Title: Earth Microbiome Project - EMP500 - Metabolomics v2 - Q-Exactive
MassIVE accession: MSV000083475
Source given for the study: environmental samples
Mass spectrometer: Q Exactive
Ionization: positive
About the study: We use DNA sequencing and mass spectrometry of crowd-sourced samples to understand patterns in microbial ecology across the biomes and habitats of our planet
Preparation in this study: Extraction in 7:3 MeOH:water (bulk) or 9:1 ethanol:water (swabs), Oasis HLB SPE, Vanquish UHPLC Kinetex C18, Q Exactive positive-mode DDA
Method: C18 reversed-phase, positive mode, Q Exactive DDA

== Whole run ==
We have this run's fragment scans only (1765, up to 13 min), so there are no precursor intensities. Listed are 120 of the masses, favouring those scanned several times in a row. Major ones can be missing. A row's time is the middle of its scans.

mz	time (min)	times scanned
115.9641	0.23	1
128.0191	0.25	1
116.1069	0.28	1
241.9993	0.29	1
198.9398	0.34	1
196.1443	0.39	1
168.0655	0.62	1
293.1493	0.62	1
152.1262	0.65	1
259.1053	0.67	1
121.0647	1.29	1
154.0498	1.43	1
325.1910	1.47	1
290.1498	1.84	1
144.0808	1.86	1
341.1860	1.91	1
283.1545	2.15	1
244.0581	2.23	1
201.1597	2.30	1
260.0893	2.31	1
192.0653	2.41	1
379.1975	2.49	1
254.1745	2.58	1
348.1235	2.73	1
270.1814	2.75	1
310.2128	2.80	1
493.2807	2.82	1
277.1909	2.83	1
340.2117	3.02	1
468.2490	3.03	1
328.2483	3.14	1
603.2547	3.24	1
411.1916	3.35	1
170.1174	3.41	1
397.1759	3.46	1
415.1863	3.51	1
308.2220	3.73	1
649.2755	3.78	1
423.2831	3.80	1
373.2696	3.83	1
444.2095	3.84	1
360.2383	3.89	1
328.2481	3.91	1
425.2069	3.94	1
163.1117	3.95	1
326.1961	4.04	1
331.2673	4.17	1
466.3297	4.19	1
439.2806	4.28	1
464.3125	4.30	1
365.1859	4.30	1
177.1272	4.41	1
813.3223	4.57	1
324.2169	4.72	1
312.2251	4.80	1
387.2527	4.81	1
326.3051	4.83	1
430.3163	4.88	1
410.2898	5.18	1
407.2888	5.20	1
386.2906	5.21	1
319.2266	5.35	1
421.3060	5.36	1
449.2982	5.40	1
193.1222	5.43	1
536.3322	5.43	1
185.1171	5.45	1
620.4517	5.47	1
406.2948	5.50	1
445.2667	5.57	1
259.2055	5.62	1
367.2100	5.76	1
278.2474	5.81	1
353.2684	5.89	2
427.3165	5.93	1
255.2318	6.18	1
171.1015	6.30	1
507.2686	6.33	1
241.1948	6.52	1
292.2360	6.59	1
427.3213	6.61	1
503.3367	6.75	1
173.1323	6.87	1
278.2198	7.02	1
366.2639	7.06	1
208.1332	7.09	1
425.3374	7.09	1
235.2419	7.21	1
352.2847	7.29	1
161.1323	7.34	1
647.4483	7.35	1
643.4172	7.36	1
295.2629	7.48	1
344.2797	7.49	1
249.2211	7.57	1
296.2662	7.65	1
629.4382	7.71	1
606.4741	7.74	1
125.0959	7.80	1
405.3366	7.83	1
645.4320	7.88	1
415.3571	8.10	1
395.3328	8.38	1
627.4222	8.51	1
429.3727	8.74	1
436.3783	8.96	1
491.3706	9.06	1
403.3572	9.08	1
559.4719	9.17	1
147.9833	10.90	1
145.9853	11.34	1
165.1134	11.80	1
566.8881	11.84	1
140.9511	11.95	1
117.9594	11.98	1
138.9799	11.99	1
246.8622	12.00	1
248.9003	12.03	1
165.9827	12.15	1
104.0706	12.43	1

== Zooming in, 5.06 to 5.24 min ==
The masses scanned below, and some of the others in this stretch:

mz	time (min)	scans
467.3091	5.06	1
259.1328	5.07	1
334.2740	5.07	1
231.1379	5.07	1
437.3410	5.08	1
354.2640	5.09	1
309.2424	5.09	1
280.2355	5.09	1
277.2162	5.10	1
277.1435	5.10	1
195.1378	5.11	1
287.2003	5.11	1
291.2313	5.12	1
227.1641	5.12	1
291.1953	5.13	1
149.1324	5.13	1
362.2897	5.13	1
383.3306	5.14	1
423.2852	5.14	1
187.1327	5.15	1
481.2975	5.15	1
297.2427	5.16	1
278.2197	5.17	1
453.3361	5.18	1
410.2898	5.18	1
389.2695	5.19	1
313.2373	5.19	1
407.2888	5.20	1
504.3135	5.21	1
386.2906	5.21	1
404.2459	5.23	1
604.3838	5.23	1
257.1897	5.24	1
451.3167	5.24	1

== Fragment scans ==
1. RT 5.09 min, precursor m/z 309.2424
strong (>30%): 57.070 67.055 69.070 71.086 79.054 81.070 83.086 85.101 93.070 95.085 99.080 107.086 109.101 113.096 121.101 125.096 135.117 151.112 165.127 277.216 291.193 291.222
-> Tentatively the lipid FA 18:3;O methyl ester (C19H32O3, [M+H]+). Estimated probability 0.61.
Assigned peaks: 277.216 = C18H29O2+ (loss of CH4O) | 165.127 = C11H17O+ | 151.112 = C10H15O+ | 125.096 = C8H13O+ | 113.096 = C7H13O+ | 109.101 = C8H13+ | 107.086 = C8H11+ | 99.080 = C6H11O+ | 95.085 = C7H11+ | 93.070 = C7H9+ | 85.101 = C6H13+ | 83.086 = C6H11+ | 81.070 = C6H9+ | 79.054 = C6H7+ | 71.086 = C5H11+ | 69.070 = C5H9+ | 67.055 = C5H7+ | 57.070 = C4H9+

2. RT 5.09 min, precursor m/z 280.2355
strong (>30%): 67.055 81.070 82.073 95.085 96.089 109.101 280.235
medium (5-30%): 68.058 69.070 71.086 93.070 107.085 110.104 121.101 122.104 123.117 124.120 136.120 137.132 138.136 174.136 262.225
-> Ion formula C18H31O2+; adduct and structure open. What was isolated is the M+1 isotope of that ion. Estimated probability 0.98.

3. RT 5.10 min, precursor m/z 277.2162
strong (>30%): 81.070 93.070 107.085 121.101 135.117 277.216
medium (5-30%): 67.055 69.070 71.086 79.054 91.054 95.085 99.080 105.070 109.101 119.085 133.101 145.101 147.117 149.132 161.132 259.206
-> Ion formula C18H29O2+; adduct and structure open. Estimated probability 1.00.
Assigned peaks: 277.216 = C18H29O2+ precursor | 259.206 = C18H27O+ (loss of H2O) | 161.132 = C12H17+ | 149.132 = C11H17+ | 147.117 = C11H15+ | 145.101 = C11H13+ | 119.085 = C9H11+ | 109.101 = C8H13+ | 107.085 = C8H11+ | 105.070 = C8H9+ | 99.080 = C6H11O+ | 95.085 = C7H11+ | 93.070 = C7H9+ | 91.054 = C7H7+ | 81.070 = C6H9+ | 79.054 = C6H7+ | 71.086 = C5H11+ | 69.070 = C5H9+ | 67.055 = C5H7+

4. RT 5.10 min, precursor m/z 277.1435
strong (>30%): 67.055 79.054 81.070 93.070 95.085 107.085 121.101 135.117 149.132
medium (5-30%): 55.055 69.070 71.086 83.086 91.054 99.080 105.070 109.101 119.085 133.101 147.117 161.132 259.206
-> Ion formula probably C16H21O4+. Estimated probability 0.84.
Assigned peaks: 161.132 = C12H17+ | 149.132 = C11H17+ | 147.117 = C11H15+ | 119.085 = C9H11+ | 109.101 = C8H13+ | 107.085 = C8H11+ | 105.070 = C8H9+ | 99.080 = C6H11O+ | 95.085 = C7H11+ | 93.070 = C7H9+ | 91.054 = C7H7+ | 83.086 = C6H11+ | 81.070 = C6H9+ | 79.054 = C6H7+ | 71.086 = C5H11+ | 69.070 = C5H9+ | 67.055 = C5H7+ | 55.055 = C4H7+

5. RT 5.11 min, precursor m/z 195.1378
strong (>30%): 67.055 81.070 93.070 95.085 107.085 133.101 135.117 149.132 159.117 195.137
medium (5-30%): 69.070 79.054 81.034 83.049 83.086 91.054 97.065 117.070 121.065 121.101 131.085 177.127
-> Ion formula C12H19O2+; adduct and structure open. Estimated probability 1.00.
Assigned peaks: 195.137 = C12H19O2+ precursor | 177.127 = C12H17O+ (loss of H2O) | 159.117 = C12H15+ (loss of 2 H2O) | 149.132 = C11H17+ (loss of CH2O2) | 131.085 = C10H11+ | 121.065 = C8H9O+ (loss of C4H10O) | 117.070 = C9H9+ | 107.085 = C8H11+ (loss of C4H8O2) | 97.065 = C6H9O+ (loss of C6H10O) | 95.085 = C7H11+ | 93.070 = C7H9+ | 91.054 = C7H7+ | 83.086 = C6H11+ | 83.049 = C5H7O+ | 81.070 = C6H9+ | 81.034 = C5H5O+ | 79.054 = C6H7+ | 69.070 = C5H9+ | 67.055 = C5H7+

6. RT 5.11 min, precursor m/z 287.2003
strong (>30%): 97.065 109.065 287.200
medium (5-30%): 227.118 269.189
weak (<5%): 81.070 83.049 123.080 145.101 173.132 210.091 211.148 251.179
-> [M+H]+, C19H26O2, CC12CCC3C(CCC4=CC(=O)CCC43C)C1CCC2=O, 4-Androstene-3,17-dione [level 2].
Assigned peaks: 287.200 = C19H27O2+ precursor | 269.189 = C19H25O+ (loss of H2O) | 251.179 = C19H23+ (loss of 2 H2O) | 211.148 = C16H19+ (loss of C3H8O2) | 173.132 = C13H17+ | 145.101 = C11H13+ | 123.080 = C8H11O+ | 109.065 = C7H9O+ | 97.065 = C6H9O+ | 83.049 = C5H7O+ | 81.070 = C6H9+

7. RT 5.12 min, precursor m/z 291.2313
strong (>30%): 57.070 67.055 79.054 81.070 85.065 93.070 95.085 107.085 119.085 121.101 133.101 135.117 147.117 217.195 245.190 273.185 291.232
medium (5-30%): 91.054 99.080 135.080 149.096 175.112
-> Ion formula C19H31O2+; adduct and structure open. Estimated probability 1.00.
Assigned peaks: 291.232 = C19H31O2+ precursor | 245.190 = C17H25O+ (loss of C2H6O) | 217.195 = C16H25+ (loss of C3H6O2) | 175.112 = C12H15O+ | 149.096 = C10H13O+ | 147.117 = C11H15+ | 135.080 = C9H11O+ | 119.085 = C9H11+ | 107.085 = C8H11+ | 99.080 = C6H11O+ | 95.085 = C7H11+ | 93.070 = C7H9+ | 91.054 = C7H7+ | 85.065 = C5H9O+ | 81.070 = C6H9+ | 79.054 = C6H7+ | 67.055 = C5H7+ | 57.070 = C4H9+

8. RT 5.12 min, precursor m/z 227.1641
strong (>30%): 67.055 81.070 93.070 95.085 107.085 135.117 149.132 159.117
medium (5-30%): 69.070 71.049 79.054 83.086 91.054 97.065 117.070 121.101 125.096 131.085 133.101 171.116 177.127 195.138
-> Likely formula C13H22O3 ([M+H]+, ion C13H23O3+). Estimated probability 0.77.
Assigned peaks: 195.138 = C12H19O2+ (loss of CH4O) | 177.127 = C12H17O+ | 159.117 = C12H15+ | 149.132 = C11H17+ (loss of C2H6O3) | 131.085 = C10H11+ | 125.096 = C8H13O+ | 117.070 = C9H9+ | 107.085 = C8H11+ | 97.065 = C6H9O+ | 95.085 = C7H11+ | 93.070 = C7H9+ | 91.054 = C7H7+ | 83.086 = C6H11+ | 81.070 = C6H9+ | 79.054 = C6H7+ | 71.049 = C4H7O+ | 69.070 = C5H9+ | 67.055 = C5H7+

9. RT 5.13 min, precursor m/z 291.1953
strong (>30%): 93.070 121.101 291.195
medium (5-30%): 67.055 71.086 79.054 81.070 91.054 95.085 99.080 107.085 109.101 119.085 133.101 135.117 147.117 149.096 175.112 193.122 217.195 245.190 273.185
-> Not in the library, but it fragments like FA 18:4 offset by +13.9793 = +O -H2. So [M+H]+ of C18H26O3. Likely change: CH2 oxidized to a carbonyl. The scaffold is a hypothesis.
Assigned peaks: 291.195 = C18H27O3+ precursor | 273.185 = C18H25O2+ (loss of H2O) | 193.122 = C12H17O2+ (loss of C6H10O) | 175.112 = C12H15O+ | 149.096 = C10H13O+ | 147.117 = C11H15+ | 119.085 = C9H11+ | 109.101 = C8H13+ | 107.085 = C8H11+ | 99.080 = C6H11O+ | 95.085 = C7H11+ | 93.070 = C7H9+ | 91.054 = C7H7+ | 81.070 = C6H9+ | 79.054 = C6H7+ | 71.086 = C5H11+ | 67.055 = C5H7+

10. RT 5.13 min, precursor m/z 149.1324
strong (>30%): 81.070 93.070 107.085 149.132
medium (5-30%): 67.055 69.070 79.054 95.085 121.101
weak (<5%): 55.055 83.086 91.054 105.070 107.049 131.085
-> Ion formula C11H17+; adduct and structure open. Estimated probability 1.00.
Assigned peaks: 149.132 = C11H17+ precursor | 107.085 = C8H11+ (loss of C3H6) | 105.070 = C8H9+ (loss of C3H8) | 95.085 = C7H11+ (loss of C4H6) | 93.070 = C7H9+ (loss of C4H8) | 91.054 = C7H7+ (loss of C4H10) | 83.086 = C6H11+ (loss of C5H6) | 81.070 = C6H9+ (loss of C5H8) | 79.054 = C6H7+ (loss of C5H10) | 69.070 = C5H9+ (loss of C6H8) | 67.055 = C5H7+ (loss of C6H10) | 55.055 = C4H7+ (loss of C7H10)

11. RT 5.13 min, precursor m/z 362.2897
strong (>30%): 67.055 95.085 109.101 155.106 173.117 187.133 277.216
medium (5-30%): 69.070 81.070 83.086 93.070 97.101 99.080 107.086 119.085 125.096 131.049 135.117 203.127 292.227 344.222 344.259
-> Likely formula C19H36O5 ([M+NH4]+, ion C19H40NO5+). Estimated probability 0.95. Likely class: Fatty Acyls.
Assigned peaks: 292.227 = C18H30NO2+ | 277.216 = C18H29O2+ | 203.127 = C10H19O4+ | 187.133 = C10H19O3+ | 173.117 = C9H17O3+ | 155.106 = C9H15O2+ | 131.049 = C9H7O+ | 125.096 = C8H13O+ | 119.085 = C9H11+ | 109.101 = C8H13+ | 107.086 = C8H11+ | 99.080 = C6H11O+ | 97.101 = C7H13+ | 95.085 = C7H11+ | 93.070 = C7H9+ | 83.086 = C6H11+ | 81.070 = C6H9+ | 69.070 = C5H9+ | 67.055 = C5H7+

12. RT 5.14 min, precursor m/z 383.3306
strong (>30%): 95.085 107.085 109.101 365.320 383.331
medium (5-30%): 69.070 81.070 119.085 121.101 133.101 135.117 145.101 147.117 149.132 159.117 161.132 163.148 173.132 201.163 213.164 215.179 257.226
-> Ion formula C27H43O+; adduct and structure open. May be an in-source fragment. Estimated probability 1.00.
Assigned peaks: 383.331 = C27H43O+ precursor | 365.320 = C27H41+ (loss of H2O) | 257.226 = C19H29+ | 215.179 = C16H23+ | 213.164 = C16H21+ | 201.163 = C15H21+ | 173.132 = C13H17+ | 163.148 = C12H19+ | 161.132 = C12H17+ | 159.117 = C12H15+ | 149.132 = C11H17+ | 147.117 = C11H15+ | 145.101 = C11H13+ | 119.085 = C9H11+ | 109.101 = C8H13+ | 107.085 = C8H11+ | 95.085 = C7H11+ | 81.070 = C6H9+ | 69.070 = C5H9+

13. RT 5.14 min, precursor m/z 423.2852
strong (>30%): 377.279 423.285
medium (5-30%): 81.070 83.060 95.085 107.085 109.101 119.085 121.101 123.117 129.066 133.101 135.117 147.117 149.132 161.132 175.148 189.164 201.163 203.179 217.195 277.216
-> Ion formula probably C26H40NaO3+. This ion alone may not settle the call. Estimated probability 0.65.
Assigned peaks: 423.285 = C26H40NaO3+ precursor | 277.216 = C18H29O2+ | 217.195 = C16H25+ | 203.179 = C15H23+ | 201.163 = C15H21+ | 189.164 = C14H21+ | 175.148 = C13H19+ | 161.132 = C12H17+ | 149.132 = C11H17+ | 147.117 = C11H15+ | 123.117 = C9H15+ | 119.085 = C9H11+ | 109.101 = C8H13+ | 107.085 = C8H11+ | 95.085 = C7H11+ | 81.070 = C6H9+

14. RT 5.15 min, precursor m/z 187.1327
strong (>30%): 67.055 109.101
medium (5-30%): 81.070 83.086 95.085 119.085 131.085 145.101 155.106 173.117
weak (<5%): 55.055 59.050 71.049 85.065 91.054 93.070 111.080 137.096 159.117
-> Likely formula C10H18O3 ([M+H]+, ion C10H19O3+). Estimated probability 0.99.
Chance of each structure for C10H18O3 [M+H]+: Methyl 9-oxononanoate, COC(=O)CCCCCCCC=O (0.18) | other (0.82)
Assigned peaks: 173.117 = C9H17O3+ (loss of CH2) | 155.106 = C9H15O2+ (loss of CH4O) | 137.096 = C9H13O+ | 119.085 = C9H11+ | 109.101 = C8H13+ (loss of C2H6O3) | 95.085 = C7H11+ (loss of C3H8O3) | 91.054 = C7H7+ | 83.086 = C6H11+ | 81.070 = C6H9+ | 67.055 = C5H7+ | 59.050 = C3H7O+

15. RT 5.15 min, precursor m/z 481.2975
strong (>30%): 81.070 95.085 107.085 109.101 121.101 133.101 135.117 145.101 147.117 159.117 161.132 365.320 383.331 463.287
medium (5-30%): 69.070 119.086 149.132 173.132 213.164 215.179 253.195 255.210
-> Likely formula C27H48O7S ([M+H-2H2O]+, ion C27H45O5S+). Estimated probability 0.79.
Assigned peaks: 463.287 = C27H43O4S+ (loss of H2O) | 383.331 = C27H43O+ (loss of H2O4S) | 255.210 = C19H27+ | 253.195 = C19H25+ | 215.179 = C16H23+ | 213.164 = C16H21+ | 173.132 = C13H17+ | 161.132 = C12H17+ | 159.117 = C12H15+ | 149.132 = C11H17+ | 147.117 = C11H15+ | 145.101 = C11H13+ | 119.086 = C9H11+ | 109.101 = C8H13+ | 107.085 = C8H11+ | 95.085 = C7H11+ | 81.070 = C6H9+ | 69.070 = C5H9+

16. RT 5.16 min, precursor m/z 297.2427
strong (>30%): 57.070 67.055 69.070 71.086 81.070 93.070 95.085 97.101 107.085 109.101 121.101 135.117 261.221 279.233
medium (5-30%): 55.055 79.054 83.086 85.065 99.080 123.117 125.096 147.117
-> Tentatively the lipid FA 18:1;O2 (C18H34O4, [M+H-H2O]+). Estimated probability 0.55.
Assigned peaks: 279.233 = C18H31O2+ (loss of H2O) | 261.221 = C18H29O+ (loss of 2 H2O) | 147.117 = C11H15+ | 125.096 = C8H13O+ | 123.117 = C9H15+ | 109.101 = C8H13+ | 107.085 = C8H11+ | 99.080 = C6H11O+ | 97.101 = C7H13+ | 95.085 = C7H11+ | 93.070 = C7H9+ | 85.065 = C5H9O+ | 83.086 = C6H11+ | 81.070 = C6H9+ | 79.054 = C6H7+ | 71.086 = C5H11+ | 69.070 = C5H9+ | 67.055 = C5H7+ | 57.070 = C4H9+ | 55.055 = C4H7+

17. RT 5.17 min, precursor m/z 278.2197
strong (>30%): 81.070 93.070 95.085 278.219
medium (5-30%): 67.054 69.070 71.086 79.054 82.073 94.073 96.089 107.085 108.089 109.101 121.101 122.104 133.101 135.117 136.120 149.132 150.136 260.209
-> Ion formula C18H29O2+; adduct and structure open. Estimated probability 0.98. Likely class: Fatty Acyls. What was isolated is the M+1 isotope of that ion.

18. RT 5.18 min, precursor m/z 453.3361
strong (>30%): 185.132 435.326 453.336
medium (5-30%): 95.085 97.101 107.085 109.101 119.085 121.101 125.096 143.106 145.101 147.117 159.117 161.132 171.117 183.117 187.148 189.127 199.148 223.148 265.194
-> Ion formula C30H45O3+; adduct and structure open. Estimated probability 1.00.
Assigned peaks: 453.336 = C30H45O3+ precursor | 435.326 = C30H43O2+ (loss of H2O) | 223.148 = C17H19+ | 199.148 = C15H19+ | 189.127 = C13H17O+ | 187.148 = C14H19+ | 185.132 = C14H17+ | 183.117 = C14H15+ | 171.117 = C13H15+ | 161.132 = C12H17+ | 159.117 = C12H15+ | 147.117 = C11H15+ | 145.101 = C11H13+ | 143.106 = C8H15O2+ | 125.096 = C8H13O+ | 119.085 = C9H11+ | 109.101 = C8H13+ | 107.085 = C8H11+ | 97.101 = C7H13+ | 95.085 = C7H11+

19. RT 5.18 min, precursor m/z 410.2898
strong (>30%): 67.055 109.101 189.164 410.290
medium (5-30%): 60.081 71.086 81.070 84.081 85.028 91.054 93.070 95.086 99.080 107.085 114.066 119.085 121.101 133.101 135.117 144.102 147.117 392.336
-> Fragments are those of a acylcarnitine. Mass fits CAR 16:3;O, C23H39NO5, as [M+H]+.
Assigned peaks: 410.290 = C23H40NO5+ precursor | 189.164 = C14H21+ | 147.117 = C11H15+ | 144.102 = C7H14NO2+ | 119.085 = C9H11+ | 109.101 = C8H13+ | 107.085 = C8H11+ | 99.080 = C6H11O+ | 95.086 = C7H11+ | 93.070 = C7H9+ | 91.054 = C7H7+ | 85.028 = C4H5O2+ | 84.081 = C5H10N+ | 81.070 = C6H9+ | 71.086 = C5H11+ | 67.055 = C5H7+ | 60.081 = C3H10N+

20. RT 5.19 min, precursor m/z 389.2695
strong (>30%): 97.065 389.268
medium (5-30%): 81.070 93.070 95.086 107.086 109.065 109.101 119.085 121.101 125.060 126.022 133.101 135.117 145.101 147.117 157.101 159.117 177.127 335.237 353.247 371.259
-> Tentatively 7alpha-hydroxy-3-oxochol-4-en-24-oate, CC(CCC(=O)O)C1CCC2C3C(O)CC4=CC(=O)CCC4(C)C3CCC12C or a related isomer (C24H36O4, [M+H]+). Estimated probability 0.66.
Chance of each structure for C24H36O4 [M+H]+: 7alpha-hydroxy-3-oxochol-4-en-24-oate, CC(CCC(=O)O)C1CCC2C3C(O)CC4=CC(=O)CCC4(C)C3CCC12C (0.12) | other (0.88)
Assigned peaks: 389.268 = C24H37O4+ precursor | 371.259 = C24H35O3+ (loss of H2O) | 353.247 = C24H33O2+ (loss of 2 H2O) | 335.237 = C24H31O+ (loss of 3 H2O) | 177.127 = C12H17O+ | 159.117 = C12H15+ | 157.101 = C12H13+ | 147.117 = C11H15+ | 145.101 = C11H13+ | 125.060 = C7H9O2+ | 119.085 = C9H11+ | 109.101 = C8H13+ | 109.065 = C7H9O+ | 107.086 = C8H11+ | 97.065 = C6H9O+ | 95.086 = C7H11+ | 93.070 = C7H9+ | 81.070 = C6H9+

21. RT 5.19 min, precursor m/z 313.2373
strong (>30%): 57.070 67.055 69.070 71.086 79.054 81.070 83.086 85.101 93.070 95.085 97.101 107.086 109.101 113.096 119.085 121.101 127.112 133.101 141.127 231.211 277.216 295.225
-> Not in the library, but it fragments like FA 18:3;O offset by +18.0106 = +H2O. That gives C18H33O4+. Reads as water added: a hydrated form, or a less dehydrated ion of the same compound. The formula is firmer than the structure.
Assigned peaks: 277.216 = C18H29O2+ (loss of 2 H2O) | 141.127 = C9H17O+ | 127.112 = C8H15O+ | 119.085 = C9H11+ | 113.096 = C7H13O+ | 109.101 = C8H13+ | 107.086 = C8H11+ | 97.101 = C7H13+ | 95.085 = C7H11+ | 93.070 = C7H9+ | 85.101 = C6H13+ | 83.086 = C6H11+ | 81.070 = C6H9+ | 79.054 = C6H7+ | 71.086 = C5H11+ | 69.070 = C5H9+ | 67.055 = C5H7+ | 57.070 = C4H9+

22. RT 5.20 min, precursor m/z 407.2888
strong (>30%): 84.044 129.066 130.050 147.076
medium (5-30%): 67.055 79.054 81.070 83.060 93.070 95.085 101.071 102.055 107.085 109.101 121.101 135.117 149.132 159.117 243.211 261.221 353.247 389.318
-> [M+H]+ of FA 18:3 amide of glutamine, C23H38N2O4; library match, given at the level the spectrum supports.
Assigned peaks: 261.221 = C18H29O+ | 243.211 = C18H27+ | 159.117 = C12H15+ | 149.132 = C11H17+ | 147.076 = C5H11N2O3+ | 130.050 = C5H8NO3+ | 129.066 = C5H9N2O2+ | 109.101 = C8H13+ | 107.085 = C8H11+ | 102.055 = C4H8NO2+ | 101.071 = C4H9N2O+ | 95.085 = C7H11+ | 93.070 = C7H9+ | 84.044 = C4H6NO+ | 83.060 = C4H7N2+ | 81.070 = C6H9+ | 79.054 = C6H7+

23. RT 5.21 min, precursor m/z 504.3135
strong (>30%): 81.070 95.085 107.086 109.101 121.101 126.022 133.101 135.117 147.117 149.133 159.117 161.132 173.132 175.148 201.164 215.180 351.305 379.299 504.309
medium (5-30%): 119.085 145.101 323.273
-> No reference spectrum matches. Ranked ion formulas (unconfirmed): C29H46NO4S+, score 0.65. If C29H46NO4S+: peaks explained: 379.299 C27H39O+, 351.305 C26H39+, 323.273 C24H35+, 215.180 C16H23+, 201.164 C15H21+, 175.148 C13H19+, 173.132 C13H17+, 161.132 C12H17+, 159.117 C12H15+, 149.133 C11H17+, 147.117 C11H15+, 145.101 C11H13+, 126.022 C2H8NO3S+, 119.085 C9H11+, 109.101 C8H13+, 107.086 C8H11+, 95.085 C7H11+, 81.070 C6H9+.

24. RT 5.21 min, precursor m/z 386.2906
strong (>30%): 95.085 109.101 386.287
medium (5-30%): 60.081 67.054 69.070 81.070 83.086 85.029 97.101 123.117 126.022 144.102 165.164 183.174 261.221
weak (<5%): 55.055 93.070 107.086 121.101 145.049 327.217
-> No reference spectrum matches. Formula: undetermined. Fragments with one fitting formula: 165.164 C12H21+, 145.049 C6H9O4+, 144.102 C7H14NO2+, 123.117 C9H15+, 109.101 C8H13+, 107.086 C8H11+, 97.101 C7H13+, 95.085 C7H11+, 93.070 C7H9+, 85.029 C4H5O2+, 83.086 C6H11+, 81.070 C6H9+, 69.070 C5H9+, 67.054 C5H7+, 60.081 C3H10N+, 55.055 C4H7+.

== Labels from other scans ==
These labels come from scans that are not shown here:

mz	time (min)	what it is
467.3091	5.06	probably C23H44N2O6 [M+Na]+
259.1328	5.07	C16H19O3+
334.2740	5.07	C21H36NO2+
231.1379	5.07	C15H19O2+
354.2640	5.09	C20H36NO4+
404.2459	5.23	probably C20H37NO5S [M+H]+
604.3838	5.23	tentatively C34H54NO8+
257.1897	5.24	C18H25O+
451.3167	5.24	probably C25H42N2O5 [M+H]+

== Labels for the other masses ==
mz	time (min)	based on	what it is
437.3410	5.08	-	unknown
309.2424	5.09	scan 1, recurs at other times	tentatively FA 18:3;O methyl ester, C19H32O3 [M+H]+ (perhaps background, or a peak's tail)
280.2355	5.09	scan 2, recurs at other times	perhaps an isotope peak of C18H31O2+ (perhaps background, or a peak's tail)
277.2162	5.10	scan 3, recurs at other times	C18H29O2+ (perhaps background, or a peak's tail)
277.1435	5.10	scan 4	tentatively C16H21O4+
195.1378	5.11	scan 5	C12H19O2+
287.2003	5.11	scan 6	putatively 4-Androstene-3,17-dione, C19H26O2 [M+H]+
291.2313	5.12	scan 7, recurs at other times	C19H31O2+ (perhaps background, or a peak's tail)
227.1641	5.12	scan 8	probably C13H22O3 [M+H]+
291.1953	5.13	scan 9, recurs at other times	probably C18H26O3 [M+H]+ (perhaps background, or a peak's tail)
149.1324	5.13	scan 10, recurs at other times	C11H17+ (perhaps background, or a peak's tail)
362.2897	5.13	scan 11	probably C19H36O5 [M+NH4]+
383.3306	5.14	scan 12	C27H43O+
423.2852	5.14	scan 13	tentatively C26H40NaO3+
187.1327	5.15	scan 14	probably C10H18O3 [M+H]+
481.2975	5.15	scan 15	probably C27H48O7S [M+H-2H2O]+
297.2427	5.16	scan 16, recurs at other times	tentatively FA 18:1;O2, C18H34O4 [M+H-H2O]+ (perhaps background, or a peak's tail)
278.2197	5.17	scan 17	perhaps an isotope peak of C18H29O2+
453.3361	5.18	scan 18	C30H45O3+
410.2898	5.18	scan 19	CAR 16:3;O, C23H39NO5 [M+H]+
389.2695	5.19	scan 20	tentatively 7alpha-hydroxy-3-oxochol-4-en-24-oate or an isomer, C24H36O4 [M+H]+
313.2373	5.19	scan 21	C18H33O4+
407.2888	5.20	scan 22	putatively FA 18:3 amide of glutamine, C23H38N2O4 [M+H]+
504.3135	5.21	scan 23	unknown
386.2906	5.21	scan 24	unknown